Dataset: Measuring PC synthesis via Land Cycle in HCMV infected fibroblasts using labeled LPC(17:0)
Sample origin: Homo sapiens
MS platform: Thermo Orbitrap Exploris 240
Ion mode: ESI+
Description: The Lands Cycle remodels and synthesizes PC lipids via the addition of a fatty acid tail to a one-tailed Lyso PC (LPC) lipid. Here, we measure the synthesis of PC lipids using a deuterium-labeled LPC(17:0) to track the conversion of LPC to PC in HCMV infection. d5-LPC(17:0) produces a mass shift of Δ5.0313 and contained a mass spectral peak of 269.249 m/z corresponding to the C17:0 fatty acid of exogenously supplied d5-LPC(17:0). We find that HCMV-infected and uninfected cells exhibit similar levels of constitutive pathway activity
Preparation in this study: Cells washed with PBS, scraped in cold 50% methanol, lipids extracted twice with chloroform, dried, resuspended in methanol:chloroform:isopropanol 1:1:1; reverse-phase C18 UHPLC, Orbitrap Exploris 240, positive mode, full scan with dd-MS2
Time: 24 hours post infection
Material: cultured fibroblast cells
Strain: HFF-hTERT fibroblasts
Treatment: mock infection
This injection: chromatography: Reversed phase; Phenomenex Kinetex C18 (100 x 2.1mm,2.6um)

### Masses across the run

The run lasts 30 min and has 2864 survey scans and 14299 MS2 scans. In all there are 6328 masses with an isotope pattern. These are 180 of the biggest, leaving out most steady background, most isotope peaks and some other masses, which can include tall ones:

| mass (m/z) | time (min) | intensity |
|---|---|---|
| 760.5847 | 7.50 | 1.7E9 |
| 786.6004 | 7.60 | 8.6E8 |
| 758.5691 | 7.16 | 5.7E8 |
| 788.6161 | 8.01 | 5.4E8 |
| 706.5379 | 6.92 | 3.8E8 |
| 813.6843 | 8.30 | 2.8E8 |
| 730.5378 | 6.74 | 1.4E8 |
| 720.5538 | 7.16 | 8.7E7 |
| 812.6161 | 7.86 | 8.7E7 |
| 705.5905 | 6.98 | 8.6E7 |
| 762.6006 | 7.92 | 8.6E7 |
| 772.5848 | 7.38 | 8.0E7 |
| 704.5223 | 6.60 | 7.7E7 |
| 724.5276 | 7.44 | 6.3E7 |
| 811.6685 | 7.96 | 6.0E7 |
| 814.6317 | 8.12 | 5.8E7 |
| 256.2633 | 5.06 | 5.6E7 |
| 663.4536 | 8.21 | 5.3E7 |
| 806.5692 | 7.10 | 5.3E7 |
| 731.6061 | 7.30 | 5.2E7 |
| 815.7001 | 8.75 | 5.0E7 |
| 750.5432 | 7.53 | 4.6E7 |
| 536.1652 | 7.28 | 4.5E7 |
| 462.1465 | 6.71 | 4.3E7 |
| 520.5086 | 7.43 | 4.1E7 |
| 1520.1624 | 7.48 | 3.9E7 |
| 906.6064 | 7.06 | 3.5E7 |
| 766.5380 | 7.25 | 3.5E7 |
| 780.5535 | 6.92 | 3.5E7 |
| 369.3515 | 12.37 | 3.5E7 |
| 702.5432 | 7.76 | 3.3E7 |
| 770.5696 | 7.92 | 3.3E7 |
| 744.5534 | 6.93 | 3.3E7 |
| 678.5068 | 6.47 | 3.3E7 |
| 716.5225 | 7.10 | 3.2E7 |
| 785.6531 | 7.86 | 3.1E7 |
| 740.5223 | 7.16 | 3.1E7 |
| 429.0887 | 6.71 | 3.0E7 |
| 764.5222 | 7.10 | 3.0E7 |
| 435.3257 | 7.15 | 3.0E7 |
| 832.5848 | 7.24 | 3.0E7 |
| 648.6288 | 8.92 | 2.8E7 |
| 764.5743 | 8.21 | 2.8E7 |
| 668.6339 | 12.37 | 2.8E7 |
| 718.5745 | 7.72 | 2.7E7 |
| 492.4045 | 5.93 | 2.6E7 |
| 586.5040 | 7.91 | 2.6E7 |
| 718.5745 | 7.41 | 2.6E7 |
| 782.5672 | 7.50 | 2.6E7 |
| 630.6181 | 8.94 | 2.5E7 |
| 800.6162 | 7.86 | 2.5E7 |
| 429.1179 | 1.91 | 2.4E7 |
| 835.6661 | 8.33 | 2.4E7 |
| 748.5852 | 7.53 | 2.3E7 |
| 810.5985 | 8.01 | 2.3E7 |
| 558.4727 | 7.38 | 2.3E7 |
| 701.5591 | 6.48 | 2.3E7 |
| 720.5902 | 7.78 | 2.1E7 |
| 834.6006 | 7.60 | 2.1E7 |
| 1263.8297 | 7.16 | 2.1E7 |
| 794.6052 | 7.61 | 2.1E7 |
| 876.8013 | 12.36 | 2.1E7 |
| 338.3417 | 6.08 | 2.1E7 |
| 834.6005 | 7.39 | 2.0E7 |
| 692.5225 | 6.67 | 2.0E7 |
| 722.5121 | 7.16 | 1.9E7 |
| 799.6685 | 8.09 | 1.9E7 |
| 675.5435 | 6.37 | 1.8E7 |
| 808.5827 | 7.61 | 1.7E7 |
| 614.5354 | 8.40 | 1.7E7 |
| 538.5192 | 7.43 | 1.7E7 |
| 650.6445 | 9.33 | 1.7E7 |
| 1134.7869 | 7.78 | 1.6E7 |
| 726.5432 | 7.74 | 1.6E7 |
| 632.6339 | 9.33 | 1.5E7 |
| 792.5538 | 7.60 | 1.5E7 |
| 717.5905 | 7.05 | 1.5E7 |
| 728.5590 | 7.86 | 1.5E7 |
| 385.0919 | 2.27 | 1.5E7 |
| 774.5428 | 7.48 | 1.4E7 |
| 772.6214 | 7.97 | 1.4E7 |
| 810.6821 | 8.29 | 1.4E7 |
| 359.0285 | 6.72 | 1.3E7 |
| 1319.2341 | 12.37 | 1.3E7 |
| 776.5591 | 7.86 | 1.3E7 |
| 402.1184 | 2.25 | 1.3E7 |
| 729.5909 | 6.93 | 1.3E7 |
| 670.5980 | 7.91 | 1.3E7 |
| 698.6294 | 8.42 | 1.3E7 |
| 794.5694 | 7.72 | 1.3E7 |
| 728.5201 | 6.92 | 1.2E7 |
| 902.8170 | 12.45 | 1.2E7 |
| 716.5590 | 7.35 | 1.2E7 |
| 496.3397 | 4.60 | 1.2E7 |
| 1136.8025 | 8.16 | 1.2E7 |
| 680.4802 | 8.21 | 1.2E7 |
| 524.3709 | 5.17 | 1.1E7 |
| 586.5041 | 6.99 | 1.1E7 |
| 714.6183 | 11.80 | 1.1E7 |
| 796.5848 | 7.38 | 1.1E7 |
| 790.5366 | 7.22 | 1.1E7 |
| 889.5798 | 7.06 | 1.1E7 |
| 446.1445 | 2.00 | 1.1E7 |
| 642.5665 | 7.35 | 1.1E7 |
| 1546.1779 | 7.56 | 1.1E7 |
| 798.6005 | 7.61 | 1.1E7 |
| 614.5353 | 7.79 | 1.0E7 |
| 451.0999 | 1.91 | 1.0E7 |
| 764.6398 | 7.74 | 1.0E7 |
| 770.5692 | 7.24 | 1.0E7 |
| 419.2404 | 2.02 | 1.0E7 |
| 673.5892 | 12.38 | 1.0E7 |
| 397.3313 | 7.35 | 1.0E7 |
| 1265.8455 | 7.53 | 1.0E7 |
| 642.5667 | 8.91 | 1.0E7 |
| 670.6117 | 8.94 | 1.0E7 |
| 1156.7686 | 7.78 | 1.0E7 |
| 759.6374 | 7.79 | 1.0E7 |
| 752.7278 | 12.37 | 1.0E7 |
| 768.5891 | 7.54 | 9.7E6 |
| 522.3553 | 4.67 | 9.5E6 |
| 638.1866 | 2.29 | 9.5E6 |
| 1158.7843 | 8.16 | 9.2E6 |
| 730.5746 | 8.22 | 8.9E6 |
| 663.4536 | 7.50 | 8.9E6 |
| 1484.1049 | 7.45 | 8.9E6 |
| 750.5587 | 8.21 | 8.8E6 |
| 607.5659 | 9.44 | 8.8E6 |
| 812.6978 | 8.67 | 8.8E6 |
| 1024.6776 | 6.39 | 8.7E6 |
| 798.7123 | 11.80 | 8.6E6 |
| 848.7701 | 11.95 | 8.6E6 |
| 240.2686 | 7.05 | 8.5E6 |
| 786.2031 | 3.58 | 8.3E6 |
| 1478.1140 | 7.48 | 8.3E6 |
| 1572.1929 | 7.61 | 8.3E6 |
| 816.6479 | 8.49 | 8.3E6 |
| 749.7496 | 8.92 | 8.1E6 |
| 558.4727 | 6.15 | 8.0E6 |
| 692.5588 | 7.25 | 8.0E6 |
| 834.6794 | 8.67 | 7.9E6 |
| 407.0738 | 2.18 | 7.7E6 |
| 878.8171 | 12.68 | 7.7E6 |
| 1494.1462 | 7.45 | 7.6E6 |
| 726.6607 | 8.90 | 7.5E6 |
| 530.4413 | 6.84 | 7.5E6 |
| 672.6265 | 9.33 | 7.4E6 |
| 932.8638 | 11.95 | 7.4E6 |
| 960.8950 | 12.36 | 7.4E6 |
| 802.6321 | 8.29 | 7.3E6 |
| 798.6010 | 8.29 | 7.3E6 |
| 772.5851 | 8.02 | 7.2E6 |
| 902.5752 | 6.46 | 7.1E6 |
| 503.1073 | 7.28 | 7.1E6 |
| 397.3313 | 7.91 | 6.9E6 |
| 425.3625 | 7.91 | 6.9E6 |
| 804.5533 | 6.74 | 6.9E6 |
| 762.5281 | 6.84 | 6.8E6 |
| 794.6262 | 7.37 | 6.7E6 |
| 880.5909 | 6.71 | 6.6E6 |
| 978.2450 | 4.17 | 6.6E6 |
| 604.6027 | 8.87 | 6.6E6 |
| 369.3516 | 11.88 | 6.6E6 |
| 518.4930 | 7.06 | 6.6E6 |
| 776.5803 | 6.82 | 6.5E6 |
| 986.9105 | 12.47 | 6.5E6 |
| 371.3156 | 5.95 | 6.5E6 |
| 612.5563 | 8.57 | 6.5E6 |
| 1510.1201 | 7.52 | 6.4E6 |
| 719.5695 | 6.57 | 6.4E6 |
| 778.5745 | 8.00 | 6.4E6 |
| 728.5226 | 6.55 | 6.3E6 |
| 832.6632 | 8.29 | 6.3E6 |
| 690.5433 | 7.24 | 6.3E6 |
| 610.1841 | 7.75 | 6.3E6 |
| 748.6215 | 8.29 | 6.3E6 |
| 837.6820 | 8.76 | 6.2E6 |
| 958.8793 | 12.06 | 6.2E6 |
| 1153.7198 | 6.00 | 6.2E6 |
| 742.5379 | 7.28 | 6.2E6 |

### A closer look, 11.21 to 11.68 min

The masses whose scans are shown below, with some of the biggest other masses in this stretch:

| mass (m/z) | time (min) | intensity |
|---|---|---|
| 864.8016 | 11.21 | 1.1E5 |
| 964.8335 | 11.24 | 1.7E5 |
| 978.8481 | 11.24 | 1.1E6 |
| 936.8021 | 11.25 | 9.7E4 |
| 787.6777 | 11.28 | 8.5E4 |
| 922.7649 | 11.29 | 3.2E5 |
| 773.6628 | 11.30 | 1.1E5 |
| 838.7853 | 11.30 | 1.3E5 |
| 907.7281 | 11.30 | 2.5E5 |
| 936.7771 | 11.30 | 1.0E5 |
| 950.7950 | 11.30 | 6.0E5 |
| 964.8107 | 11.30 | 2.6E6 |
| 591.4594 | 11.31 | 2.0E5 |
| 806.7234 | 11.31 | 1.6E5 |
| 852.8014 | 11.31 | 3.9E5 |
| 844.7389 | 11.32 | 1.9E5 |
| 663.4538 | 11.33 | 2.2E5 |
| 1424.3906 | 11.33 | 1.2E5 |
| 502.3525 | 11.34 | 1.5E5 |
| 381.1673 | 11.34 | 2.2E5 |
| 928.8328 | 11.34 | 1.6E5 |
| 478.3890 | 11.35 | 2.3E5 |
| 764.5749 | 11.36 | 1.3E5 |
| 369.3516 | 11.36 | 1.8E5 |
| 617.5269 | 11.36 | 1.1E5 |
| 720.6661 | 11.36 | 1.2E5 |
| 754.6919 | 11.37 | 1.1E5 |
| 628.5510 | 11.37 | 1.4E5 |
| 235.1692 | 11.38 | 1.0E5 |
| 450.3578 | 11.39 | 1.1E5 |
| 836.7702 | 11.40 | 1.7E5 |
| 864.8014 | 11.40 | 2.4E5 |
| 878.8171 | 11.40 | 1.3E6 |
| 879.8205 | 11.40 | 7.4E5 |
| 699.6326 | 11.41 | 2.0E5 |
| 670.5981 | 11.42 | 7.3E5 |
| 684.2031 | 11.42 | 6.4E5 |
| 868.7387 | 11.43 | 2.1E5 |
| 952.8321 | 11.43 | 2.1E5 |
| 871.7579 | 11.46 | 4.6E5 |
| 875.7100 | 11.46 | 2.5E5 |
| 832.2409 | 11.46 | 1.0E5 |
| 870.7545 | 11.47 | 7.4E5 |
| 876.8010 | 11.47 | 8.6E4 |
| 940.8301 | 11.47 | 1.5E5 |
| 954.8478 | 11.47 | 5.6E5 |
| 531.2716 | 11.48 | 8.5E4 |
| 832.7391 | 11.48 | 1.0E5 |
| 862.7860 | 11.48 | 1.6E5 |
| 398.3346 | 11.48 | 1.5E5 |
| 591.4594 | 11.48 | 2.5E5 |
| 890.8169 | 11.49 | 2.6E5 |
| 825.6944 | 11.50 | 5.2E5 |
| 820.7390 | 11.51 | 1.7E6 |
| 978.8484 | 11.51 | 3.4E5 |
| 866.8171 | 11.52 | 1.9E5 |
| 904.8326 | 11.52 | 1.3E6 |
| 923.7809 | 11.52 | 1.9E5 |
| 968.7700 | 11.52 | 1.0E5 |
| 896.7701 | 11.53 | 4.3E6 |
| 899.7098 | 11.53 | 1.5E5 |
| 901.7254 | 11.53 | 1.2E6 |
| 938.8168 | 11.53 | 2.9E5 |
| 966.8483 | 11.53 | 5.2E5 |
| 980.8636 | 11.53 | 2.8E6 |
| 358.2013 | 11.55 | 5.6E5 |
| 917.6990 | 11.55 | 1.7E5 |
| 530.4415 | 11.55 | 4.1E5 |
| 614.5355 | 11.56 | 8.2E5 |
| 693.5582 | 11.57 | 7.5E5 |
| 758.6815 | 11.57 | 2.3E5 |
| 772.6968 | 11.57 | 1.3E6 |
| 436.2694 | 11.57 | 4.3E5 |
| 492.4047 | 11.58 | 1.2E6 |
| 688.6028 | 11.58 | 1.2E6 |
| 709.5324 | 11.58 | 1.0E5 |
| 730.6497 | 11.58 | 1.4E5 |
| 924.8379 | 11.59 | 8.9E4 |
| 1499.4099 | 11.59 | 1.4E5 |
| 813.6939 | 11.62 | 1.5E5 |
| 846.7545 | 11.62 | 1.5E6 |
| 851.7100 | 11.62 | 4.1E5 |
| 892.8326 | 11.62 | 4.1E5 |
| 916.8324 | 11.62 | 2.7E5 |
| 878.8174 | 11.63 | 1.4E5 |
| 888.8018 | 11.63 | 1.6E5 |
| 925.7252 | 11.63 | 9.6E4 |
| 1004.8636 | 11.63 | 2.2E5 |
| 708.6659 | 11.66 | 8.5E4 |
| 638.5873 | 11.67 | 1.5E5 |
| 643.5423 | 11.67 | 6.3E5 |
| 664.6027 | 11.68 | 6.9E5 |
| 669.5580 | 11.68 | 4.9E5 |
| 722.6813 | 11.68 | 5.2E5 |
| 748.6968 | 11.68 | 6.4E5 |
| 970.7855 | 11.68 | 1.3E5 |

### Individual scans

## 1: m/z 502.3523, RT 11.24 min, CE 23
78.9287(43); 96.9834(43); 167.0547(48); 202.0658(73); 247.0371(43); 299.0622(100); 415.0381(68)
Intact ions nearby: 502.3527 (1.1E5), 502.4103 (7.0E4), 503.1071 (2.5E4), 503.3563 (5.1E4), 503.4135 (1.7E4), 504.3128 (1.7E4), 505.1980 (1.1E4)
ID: Likely siloxane background ion.

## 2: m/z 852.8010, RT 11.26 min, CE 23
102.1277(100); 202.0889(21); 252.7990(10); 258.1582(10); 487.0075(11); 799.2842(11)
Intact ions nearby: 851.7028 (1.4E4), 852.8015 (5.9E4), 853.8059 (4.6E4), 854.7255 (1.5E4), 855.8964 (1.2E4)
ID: Ion formula probably C53H106NO6+.

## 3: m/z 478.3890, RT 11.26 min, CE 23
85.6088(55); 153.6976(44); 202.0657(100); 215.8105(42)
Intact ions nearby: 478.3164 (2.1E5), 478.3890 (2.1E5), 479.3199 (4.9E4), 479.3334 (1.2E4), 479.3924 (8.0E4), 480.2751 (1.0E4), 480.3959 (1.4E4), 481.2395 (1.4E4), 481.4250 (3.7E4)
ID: Ion formula probably C29H52NO4+. This scan alone may not settle the call. Some main peaks are unassigned, so the spectrum may be mixed.

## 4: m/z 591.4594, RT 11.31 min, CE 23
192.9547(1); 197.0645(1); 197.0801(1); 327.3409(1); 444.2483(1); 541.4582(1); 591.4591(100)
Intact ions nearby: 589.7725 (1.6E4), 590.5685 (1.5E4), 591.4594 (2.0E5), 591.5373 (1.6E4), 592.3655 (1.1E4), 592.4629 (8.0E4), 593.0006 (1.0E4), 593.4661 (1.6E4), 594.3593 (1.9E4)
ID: The ion is C34H64NaO6+. Another ion of the same compound would help confirm this.

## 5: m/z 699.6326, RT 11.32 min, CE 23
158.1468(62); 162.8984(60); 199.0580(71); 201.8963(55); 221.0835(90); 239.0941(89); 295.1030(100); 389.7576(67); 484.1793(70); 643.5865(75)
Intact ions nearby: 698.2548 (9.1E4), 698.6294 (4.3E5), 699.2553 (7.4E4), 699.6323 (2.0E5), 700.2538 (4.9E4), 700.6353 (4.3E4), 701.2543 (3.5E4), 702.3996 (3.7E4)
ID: Ion formula probably C42H84NO6+. The selected precursor is its M+1 isotope peak.

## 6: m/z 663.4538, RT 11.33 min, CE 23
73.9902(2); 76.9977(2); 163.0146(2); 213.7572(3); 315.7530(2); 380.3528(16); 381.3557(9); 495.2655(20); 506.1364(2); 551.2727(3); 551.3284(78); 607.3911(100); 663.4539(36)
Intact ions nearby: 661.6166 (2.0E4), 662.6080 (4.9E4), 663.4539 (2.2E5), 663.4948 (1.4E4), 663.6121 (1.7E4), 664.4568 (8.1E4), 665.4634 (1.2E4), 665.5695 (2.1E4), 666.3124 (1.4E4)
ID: Likely Tris(2,4-di-tert-butylphenyl)phosphate, CC(C)(C)c1ccc(OP(=O)(Oc2ccc(C(C)(C)C)cc2C(C)(C)C)Oc2ccc(C(C)(C)C)cc2C(C)(C)C)c(C(C)(C)C)c1 (C42H63O4P, [M+H]+). Likely class: Organic phosphoric acids and derivatives.
Possible structures for C42H63O4P [M+H]+ (probability):
- 0.78 Tris(2,4-di-tert-butylphenyl)phosphate, CC(C)(C)c1ccc(OP(=O)(Oc2ccc(C(C)(C)C)cc2C(C)(C)C)Oc2ccc(C(C)(C)C)cc2C(C)(C)C)c(C(C)(C)C)c1
- 0.22 something else
Peak assignments:
- m/z 663.4539 C42H64O4P+ precursor
- m/z 607.3911 C38H56O4P+ loss of C4H8
- m/z 551.3284 C34H48O4P+ loss of C8H16
- m/z 495.2655 C30H40O4P+ loss of C12H24

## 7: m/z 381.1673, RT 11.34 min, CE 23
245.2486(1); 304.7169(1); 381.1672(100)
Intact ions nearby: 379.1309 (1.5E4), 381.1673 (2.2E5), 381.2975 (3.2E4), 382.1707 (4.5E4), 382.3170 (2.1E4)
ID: Ion formula probably C21H26NaO5+. This scan alone may not settle the call.

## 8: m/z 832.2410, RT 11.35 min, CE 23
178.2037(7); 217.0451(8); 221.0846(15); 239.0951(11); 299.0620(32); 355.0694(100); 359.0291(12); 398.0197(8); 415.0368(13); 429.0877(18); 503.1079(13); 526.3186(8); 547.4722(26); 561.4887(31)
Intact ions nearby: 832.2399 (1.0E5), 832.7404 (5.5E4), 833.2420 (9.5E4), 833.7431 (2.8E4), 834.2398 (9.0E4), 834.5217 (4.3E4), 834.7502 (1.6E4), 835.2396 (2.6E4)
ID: Likely siloxane background ion.

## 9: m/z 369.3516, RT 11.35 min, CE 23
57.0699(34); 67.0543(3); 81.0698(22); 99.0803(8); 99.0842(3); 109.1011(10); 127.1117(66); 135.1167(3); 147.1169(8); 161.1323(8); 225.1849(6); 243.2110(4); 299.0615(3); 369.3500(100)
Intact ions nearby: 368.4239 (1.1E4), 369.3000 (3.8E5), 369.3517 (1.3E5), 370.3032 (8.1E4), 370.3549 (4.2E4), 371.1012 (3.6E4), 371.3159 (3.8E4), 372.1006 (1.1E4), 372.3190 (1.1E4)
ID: The ion is C27H45+. This scan alone may not settle the call. The spectrum may be mixed.
Possible structures (probability):
- 0.36 Cholesterol, CC(C)CCCC(C)C1CCC2C3CC=C4CC(O)CCC4(C)C3CCC12C as [M+H-H2O]+
- 0.08 5-beta-cholestan-3-beta,6-beta-diol, CC(C)CCCC(C)C1CCC2C3CC(O)C4CC(O)CCC4(C)C3CCC12C as [M+H-2H2O]+
- 0.03 5beta-cholestane-3alpha,7alpha-diol, CC(C)CCCC(C)C1CCC2C3C(O)CC4CC(O)CCC4(C)C3CCC12C as [M+H-2H2O]+
- 0.03 CCCCCCC(C)C1CCC2C3CC=C4CC(O)CCC4(C)C3CCC12C as [M+H-H2O]+
- 0.03 CC(CCC(C)(C)C)C1CCC2C3CC=C4CC(O)CCC4(C)C3CCC12C as [M+H-H2O]+
- 0.47 something else
Peak assignments:
- m/z 369.3500 C27H45+ precursor
- m/z 243.2110 C18H27+ loss of C9H18
- m/z 161.1323 C12H17+
- m/z 147.1169 C11H15+
- m/z 135.1167 C10H15+
- m/z 109.1011 C8H13+
- m/z 81.0698 C6H9+
- m/z 67.0543 C5H7+
- m/z 57.0699 C4H9+

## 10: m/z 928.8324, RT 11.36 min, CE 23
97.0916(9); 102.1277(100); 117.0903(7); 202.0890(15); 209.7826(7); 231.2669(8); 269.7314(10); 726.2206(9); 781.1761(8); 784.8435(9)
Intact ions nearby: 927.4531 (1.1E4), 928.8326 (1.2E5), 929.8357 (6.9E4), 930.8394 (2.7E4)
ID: Ion formula probably C59H110NO6+. Likely class: Glycerolipids.
Peak assignments:
- m/z 117.0903 C6H13O2+

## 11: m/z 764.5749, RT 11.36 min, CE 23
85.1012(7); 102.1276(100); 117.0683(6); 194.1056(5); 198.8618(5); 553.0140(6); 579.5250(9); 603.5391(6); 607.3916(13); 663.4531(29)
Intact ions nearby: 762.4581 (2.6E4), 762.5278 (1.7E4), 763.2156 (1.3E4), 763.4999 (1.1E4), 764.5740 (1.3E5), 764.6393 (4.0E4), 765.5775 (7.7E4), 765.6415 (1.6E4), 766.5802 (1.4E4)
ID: No confident match or formula.

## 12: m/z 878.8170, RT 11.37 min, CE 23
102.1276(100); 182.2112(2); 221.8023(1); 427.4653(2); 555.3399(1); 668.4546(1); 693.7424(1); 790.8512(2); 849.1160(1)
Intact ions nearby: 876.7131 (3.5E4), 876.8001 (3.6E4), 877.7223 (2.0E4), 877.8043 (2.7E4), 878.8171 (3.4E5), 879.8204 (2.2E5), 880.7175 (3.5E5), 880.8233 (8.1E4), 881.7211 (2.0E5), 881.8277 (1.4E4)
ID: The ion is C55H108NO6+.

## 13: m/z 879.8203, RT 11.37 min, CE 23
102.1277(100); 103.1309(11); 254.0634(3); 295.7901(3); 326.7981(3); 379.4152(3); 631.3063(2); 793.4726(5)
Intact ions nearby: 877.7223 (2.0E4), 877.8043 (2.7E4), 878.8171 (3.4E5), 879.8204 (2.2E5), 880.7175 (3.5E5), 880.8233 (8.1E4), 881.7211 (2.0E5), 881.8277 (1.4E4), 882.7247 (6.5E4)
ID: The ion is C55H108NO6+. Likely class: Glycerolipids. The selected precursor is its M+1 isotope peak.

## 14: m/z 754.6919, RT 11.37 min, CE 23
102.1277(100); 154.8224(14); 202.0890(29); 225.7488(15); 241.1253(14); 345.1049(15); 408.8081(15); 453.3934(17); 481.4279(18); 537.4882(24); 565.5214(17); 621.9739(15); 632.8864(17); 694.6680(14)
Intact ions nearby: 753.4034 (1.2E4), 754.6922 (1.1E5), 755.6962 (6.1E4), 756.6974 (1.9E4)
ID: The ion is C46H92NO6+.

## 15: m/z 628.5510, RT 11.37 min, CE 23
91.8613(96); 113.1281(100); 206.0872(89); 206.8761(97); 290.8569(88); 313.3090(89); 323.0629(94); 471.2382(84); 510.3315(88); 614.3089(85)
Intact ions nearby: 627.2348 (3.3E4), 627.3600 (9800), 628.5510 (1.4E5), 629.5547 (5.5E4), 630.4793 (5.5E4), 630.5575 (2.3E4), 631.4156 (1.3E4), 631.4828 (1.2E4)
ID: Ion formula probably C37H74NO6+. This scan alone may not settle the call. Some main peaks are unassigned, so the spectrum may be mixed.

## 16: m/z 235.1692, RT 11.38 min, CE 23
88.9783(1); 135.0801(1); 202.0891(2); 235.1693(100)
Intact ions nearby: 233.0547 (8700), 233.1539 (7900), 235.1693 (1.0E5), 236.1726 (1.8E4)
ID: Ion formula probably C15H23O2+. This scan alone may not settle the call.

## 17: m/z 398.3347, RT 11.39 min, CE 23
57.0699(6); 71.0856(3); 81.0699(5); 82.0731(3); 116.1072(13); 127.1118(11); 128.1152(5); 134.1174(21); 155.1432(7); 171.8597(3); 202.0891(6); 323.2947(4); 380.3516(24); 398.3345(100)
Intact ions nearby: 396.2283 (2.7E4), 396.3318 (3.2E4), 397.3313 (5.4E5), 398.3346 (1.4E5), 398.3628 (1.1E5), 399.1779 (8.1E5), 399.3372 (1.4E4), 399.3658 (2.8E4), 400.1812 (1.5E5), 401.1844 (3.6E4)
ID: The ion is C24H45O4+. The selected precursor is its M+1 isotope peak.

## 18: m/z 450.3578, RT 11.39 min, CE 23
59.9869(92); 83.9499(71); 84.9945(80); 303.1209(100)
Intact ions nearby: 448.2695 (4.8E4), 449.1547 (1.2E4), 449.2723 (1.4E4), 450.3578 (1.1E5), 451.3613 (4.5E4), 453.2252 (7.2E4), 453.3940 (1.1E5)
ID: Ion formula probably C27H48NO4+. Some main peaks are unassigned, so the spectrum may be mixed.

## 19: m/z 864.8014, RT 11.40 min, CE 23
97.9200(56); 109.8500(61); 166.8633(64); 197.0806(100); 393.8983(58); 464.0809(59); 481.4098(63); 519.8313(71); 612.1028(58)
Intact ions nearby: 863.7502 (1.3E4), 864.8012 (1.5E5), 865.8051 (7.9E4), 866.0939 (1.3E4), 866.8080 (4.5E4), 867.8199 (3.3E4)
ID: Ion formula probably C54H106NO6+.

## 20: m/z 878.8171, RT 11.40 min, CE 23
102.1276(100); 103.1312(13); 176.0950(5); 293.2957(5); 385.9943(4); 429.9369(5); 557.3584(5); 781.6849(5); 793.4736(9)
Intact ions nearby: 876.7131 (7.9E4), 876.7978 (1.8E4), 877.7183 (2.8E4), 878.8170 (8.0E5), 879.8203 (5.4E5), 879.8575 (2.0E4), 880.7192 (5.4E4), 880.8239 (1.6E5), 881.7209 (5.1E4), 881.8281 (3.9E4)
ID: The ion is C55H108NO6+. This scan alone may not settle the call.

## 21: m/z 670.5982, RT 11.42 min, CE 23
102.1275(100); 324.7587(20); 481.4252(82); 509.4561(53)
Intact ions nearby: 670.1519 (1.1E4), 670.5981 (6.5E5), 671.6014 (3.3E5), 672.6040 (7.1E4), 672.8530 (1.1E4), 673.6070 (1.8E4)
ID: Ion formula probably C40H80NO6+. Likely class: Glycerolipids.
Peak assignments:
- m/z 509.4561 C32H61O4+ loss of C8H19NO2
- m/z 481.4252 C30H57O4+ loss of C10H23NO2

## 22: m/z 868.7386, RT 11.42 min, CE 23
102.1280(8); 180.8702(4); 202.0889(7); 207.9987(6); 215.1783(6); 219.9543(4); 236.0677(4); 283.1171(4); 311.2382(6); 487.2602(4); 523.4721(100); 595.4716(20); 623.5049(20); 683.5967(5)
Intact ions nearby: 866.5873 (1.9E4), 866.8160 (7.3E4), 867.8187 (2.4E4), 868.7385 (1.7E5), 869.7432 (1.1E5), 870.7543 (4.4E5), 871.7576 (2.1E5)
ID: [M+NH4]+ of TG 52:6, C55H94O6 (rule-based lipid annotation).
Peak assignments:
- m/z 683.5967 C45H79O4+ loss of C10H19NO2
- m/z 595.4716 C39H63O4+
- m/z 523.4721 C33H63O4+
- m/z 283.1171 C14H19O6+
- m/z 102.1280 C6H16N+

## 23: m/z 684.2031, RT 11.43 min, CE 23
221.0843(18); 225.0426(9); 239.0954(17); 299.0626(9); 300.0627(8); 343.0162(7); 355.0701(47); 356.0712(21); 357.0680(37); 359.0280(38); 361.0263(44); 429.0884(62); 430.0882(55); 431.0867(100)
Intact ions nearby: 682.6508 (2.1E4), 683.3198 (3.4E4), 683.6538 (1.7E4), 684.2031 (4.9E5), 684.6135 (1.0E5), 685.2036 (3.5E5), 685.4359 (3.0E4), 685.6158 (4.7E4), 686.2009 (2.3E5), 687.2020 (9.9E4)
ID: Likely siloxane background ion. This scan alone may not settle the call.

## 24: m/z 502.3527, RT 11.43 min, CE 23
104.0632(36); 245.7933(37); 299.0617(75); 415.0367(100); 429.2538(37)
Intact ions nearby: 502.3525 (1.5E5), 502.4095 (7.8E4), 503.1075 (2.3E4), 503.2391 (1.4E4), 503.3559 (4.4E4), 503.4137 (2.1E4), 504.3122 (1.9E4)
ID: Likely siloxane background ion. This scan alone may not settle the call.

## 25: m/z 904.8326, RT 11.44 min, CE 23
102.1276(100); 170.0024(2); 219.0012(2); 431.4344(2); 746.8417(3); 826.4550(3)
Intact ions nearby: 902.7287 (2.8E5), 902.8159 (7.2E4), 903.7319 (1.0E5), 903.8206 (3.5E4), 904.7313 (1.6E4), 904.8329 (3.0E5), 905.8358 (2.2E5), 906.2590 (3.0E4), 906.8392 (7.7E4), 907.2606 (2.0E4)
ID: Ion formula probably C57H110NO6+.

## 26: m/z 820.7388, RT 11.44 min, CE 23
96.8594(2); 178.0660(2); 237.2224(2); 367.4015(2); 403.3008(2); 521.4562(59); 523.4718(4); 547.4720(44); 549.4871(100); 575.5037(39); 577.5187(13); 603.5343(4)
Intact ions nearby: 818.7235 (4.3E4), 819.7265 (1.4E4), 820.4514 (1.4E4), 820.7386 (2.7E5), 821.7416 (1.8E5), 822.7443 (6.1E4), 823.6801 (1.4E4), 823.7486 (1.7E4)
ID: Level 3: TG 48:2 | C51H94O6 | [M+NH4]+.
Peak assignments:
- m/z 577.5187 C37H69O4+
- m/z 575.5037 C37H67O4+
- m/z 549.4871 C35H65O4+
- m/z 547.4720 C35H63O4+
- m/z 523.4718 C33H63O4+
- m/z 521.4562 C33H61O4+

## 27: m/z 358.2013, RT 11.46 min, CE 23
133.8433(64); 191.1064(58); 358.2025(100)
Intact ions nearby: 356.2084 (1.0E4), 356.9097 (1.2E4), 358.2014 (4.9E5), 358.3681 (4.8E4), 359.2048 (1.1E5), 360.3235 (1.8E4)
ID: Ion formula probably C21H28NO4+. This scan alone may not settle the call.

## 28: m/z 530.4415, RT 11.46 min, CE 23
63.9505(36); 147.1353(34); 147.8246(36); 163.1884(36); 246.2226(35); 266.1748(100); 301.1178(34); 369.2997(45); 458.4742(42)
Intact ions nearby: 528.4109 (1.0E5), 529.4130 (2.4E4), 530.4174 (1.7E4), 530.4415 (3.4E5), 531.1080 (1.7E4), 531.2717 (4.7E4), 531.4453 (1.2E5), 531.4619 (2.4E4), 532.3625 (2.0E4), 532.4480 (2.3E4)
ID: Ion formula probably C30H60NO6+. Some main peaks are unassigned, so the spectrum may be mixed.

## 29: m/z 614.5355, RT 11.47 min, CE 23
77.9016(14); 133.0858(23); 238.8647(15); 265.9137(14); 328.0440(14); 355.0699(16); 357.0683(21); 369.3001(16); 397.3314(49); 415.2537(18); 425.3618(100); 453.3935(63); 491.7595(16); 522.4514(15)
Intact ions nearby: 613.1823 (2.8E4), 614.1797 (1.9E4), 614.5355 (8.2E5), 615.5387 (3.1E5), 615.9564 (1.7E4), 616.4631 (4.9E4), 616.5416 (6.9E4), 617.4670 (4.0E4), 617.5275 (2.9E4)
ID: Likely formula C36H68O6 ([M+NH4]+, ion C36H72NO6+). Likely class: Glycerolipids. This scan alone may not settle the call.
Peak assignments:
- m/z 453.3935 C28H53O4+ loss of C8H19NO2
- m/z 425.3618 C26H49O4+ loss of C10H23NO2
- m/z 397.3314 C24H45O4+
- m/z 369.3001 C22H41O4+

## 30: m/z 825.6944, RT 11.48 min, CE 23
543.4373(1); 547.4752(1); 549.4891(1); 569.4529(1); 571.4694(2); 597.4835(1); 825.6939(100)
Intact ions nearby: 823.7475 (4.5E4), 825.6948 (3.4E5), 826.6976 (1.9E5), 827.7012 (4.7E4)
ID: Elutes with scan 26, and the two masses fit one molecule, C51H94O6, as [M+NH4]+ there and [M+Na]+ here. So this ion is probably C51H94NaO6+.
Peak assignments:
- m/z 825.6939 C51H94NaO6+ precursor
- m/z 597.4835 C37H66NaO4+
- m/z 571.4694 C35H64NaO4+
- m/z 569.4529 C35H62NaO4+
- m/z 543.4373 C33H60NaO4+

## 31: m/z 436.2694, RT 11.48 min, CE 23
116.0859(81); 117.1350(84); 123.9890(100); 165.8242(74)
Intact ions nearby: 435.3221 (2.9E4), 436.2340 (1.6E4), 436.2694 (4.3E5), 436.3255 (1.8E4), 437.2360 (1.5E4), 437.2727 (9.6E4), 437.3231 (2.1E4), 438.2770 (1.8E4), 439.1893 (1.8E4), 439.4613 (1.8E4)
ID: Ion formula probably C24H38NO6+. This scan alone may not settle the call. Some main peaks are unassigned, so the spectrum may be mixed.

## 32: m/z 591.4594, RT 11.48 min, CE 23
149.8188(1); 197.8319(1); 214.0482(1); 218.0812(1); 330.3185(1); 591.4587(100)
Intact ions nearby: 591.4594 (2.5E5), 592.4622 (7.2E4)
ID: Ion formula probably C34H64NaO6+. This scan alone may not settle the call.

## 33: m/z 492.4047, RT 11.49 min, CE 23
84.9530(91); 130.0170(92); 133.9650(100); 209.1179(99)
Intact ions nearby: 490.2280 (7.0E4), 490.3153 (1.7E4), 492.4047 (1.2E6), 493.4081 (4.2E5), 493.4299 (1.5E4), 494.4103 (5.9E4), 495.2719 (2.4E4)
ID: Ion formula probably C30H54NO4+. This scan alone may not settle the call. Some main peaks are unassigned, so the spectrum may be mixed.

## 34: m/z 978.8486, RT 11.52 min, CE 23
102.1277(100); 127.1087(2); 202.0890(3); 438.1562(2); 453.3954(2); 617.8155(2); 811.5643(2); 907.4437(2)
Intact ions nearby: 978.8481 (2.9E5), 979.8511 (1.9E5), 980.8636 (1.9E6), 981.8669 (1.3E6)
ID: The ion is C63H112NO6+. Likely class: Glycerolipids.

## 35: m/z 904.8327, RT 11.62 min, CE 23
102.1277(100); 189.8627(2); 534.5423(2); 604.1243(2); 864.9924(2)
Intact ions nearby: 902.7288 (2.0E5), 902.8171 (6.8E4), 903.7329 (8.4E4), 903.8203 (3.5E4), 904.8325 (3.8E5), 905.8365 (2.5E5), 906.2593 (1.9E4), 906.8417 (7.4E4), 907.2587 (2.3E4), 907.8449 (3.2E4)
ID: The ion is C57H110NO6+. Likely class: Glycerolipids.

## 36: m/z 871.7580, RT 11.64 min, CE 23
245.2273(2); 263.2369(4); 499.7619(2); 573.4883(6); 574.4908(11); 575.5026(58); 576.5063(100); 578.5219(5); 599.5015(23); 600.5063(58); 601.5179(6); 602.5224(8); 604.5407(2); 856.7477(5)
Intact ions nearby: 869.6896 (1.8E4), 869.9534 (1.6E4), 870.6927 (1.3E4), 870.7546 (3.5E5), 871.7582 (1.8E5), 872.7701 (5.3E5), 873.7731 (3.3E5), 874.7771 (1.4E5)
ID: The ion is C55H100NO6+. The selected precursor is its M+1 isotope peak.

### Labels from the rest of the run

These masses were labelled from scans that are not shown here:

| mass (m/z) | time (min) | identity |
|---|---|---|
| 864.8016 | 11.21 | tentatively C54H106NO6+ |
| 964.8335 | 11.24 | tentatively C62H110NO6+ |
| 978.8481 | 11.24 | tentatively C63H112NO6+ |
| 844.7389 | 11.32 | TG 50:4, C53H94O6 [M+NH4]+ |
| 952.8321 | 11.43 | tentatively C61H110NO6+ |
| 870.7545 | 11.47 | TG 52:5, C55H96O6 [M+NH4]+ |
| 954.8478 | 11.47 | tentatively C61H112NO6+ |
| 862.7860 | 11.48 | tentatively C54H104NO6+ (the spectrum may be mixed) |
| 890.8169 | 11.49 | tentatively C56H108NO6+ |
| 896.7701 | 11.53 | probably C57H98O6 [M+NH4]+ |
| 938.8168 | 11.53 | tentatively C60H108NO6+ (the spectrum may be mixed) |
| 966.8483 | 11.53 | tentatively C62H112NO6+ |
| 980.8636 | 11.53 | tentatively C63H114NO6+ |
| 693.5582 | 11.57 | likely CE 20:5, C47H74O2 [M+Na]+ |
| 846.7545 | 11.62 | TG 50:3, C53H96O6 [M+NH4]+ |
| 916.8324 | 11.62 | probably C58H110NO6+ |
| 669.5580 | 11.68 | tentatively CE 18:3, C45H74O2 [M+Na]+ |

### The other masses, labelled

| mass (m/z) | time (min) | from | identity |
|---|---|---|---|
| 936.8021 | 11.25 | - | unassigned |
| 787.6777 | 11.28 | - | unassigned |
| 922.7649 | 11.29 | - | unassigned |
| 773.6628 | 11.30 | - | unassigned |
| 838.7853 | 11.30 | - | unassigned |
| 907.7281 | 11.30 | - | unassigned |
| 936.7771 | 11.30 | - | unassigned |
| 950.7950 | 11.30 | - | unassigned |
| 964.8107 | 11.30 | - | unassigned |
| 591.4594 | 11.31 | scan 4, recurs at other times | probably C34H64NaO6+ (perhaps background, or a peak's tail) |
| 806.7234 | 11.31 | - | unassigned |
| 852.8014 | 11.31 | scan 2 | tentatively C53H106NO6+ |
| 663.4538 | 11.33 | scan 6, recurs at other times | likely Tris(2,4-di-tert-butylphenyl)phosphate, C42H63O4P [M+H]+, usually a lab contaminant (perhaps background, or a peak's tail) |
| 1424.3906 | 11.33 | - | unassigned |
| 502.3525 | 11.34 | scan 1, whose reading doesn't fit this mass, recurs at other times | unassigned (perhaps background, or a peak's tail) |
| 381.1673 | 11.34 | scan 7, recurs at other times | tentatively C21H26NaO5+ (perhaps background, or a peak's tail) |
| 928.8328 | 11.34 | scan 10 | tentatively C59H110NO6+ |
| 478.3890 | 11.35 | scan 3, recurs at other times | tentatively C29H52NO4+ (the spectrum may be mixed) (perhaps background, or a peak's tail) |
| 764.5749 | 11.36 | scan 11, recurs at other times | unassigned (perhaps background, or a peak's tail) |
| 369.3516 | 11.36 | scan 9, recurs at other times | probably C27H45+ (the spectrum may be mixed) (perhaps background, or a peak's tail) |
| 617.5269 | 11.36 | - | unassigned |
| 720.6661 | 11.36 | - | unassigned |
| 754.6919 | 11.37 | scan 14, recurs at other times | probably C46H92NO6+ (perhaps background, or a peak's tail) |
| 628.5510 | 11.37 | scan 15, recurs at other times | tentatively C37H74NO6+ (the spectrum may be mixed) (perhaps background, or a peak's tail) |
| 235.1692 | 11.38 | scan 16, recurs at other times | tentatively C15H23O2+ (perhaps background, or a peak's tail) |
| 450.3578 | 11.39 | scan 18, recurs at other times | tentatively C27H48NO4+ (the spectrum may be mixed) (perhaps background, or a peak's tail) |
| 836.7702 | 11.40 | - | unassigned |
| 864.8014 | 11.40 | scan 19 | tentatively C54H106NO6+ |
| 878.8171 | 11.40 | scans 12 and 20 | C55H108NO6+ |
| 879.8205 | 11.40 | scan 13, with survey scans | probably an isotope peak of 878.8171 |
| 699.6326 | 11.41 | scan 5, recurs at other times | perhaps an isotope peak of C42H84NO6+ (perhaps background, or a peak's tail) |
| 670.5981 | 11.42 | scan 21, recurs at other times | tentatively C40H80NO6+ (perhaps background, or a peak's tail) |
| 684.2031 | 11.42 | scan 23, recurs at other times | probably a siloxane background ion (perhaps background, or a peak's tail) |
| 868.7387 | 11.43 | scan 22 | TG 52:6, C55H94O6 [M+NH4]+ |
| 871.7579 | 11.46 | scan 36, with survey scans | probably an isotope peak of 870.7545 |
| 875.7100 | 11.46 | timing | probably [M+Na]+ of the molecule that gives 870.7545 (TG 52:5) |
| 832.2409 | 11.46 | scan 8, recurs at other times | probably a siloxane background ion (perhaps background, or a peak's tail) |
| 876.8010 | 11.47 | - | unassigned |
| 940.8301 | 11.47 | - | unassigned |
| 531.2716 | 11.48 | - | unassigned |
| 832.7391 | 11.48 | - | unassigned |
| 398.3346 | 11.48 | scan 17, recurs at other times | perhaps an isotope peak of C24H45O4+ (perhaps background, or a peak's tail) |
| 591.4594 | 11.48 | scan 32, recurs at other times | tentatively C34H64NaO6+ (perhaps background, or a peak's tail) |
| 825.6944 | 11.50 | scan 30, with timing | probably [M+Na]+ of the molecule that gives 820.7390 (TG 48:2) |
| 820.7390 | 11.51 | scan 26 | TG 48:2, C51H94O6 [M+NH4]+ |
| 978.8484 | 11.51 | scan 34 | C63H112NO6+ |
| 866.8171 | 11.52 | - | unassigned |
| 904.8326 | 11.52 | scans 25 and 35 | tentatively C57H110NO6+ |
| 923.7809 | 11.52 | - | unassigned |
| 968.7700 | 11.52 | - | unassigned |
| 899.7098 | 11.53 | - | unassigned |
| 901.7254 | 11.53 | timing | probably [M+Na]+ of the molecule that gives 896.7701 (C57H98O6) |
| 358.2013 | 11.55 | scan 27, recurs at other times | tentatively C21H28NO4+ (perhaps background, or a peak's tail) |
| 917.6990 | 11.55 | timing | probably [M+K]+ of the molecule that gives 896.7701 (C57H98O6) |
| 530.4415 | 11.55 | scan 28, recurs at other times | tentatively C30H60NO6+ (the spectrum may be mixed) (perhaps background, or a peak's tail) |
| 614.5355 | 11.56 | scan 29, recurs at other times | probably C36H68O6 [M+NH4]+ (perhaps background, or a peak's tail) |
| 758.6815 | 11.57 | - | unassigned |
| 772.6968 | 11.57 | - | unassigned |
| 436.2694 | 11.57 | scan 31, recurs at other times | tentatively C24H38NO6+ (the spectrum may be mixed) (perhaps background, or a peak's tail) |
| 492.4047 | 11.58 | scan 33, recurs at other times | tentatively C30H54NO4+ (the spectrum may be mixed) (perhaps background, or a peak's tail) |
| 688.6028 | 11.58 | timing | probably [M+NH4]+ of the molecule that gives 693.5582 (likely CE 20:5) |
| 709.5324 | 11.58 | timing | probably [M+K]+ of the molecule that gives 693.5582 (likely CE 20:5) |
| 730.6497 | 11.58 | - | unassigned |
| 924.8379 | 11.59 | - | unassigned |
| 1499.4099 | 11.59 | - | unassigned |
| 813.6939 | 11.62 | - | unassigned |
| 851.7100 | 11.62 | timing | probably [M+Na]+ of the molecule that gives 846.7545 (TG 50:3) |
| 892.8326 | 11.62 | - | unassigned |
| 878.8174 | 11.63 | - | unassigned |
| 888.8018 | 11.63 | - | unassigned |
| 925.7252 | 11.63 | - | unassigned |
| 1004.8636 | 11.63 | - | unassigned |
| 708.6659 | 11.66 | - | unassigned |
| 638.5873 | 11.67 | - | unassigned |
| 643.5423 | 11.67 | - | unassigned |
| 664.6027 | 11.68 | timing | probably [M+NH4]+ of the molecule that gives 669.5580 (tentatively CE 18:3) |
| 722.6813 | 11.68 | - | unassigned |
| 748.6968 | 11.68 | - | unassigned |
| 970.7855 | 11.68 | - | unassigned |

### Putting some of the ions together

- At 11.47 min, 2 masses probably come from one molecule, TG 52:5 (C55H96O6): 870.7545 [M+NH4]+ and 875.7100 [M+Na]+.
- At 11.51 min, 2 masses probably come from one molecule, TG 48:2 (C51H94O6): 820.7390 [M+NH4]+ and 825.6944 [M+Na]+.
- At 11.53 min, 3 masses probably come from one molecule, C57H98O6: 896.7701 [M+NH4]+, 901.7254 [M+Na]+ and 917.6990 [M+K]+.
- At 11.57 min, 3 masses probably come from one molecule, likely CE 20:5 (C47H74O2): 693.5582 [M+Na]+, 688.6028 [M+NH4]+ and 709.5324 [M+K]+.
- At 11.62 min, 2 masses probably come from one molecule, TG 50:3 (C53H96O6): 846.7545 [M+NH4]+ and 851.7100 [M+Na]+.
- At 11.68 min, 2 masses probably come from one molecule, tentatively CE 18:3 (C45H74O2): 669.5580 [M+Na]+ and 664.6027 [M+NH4]+.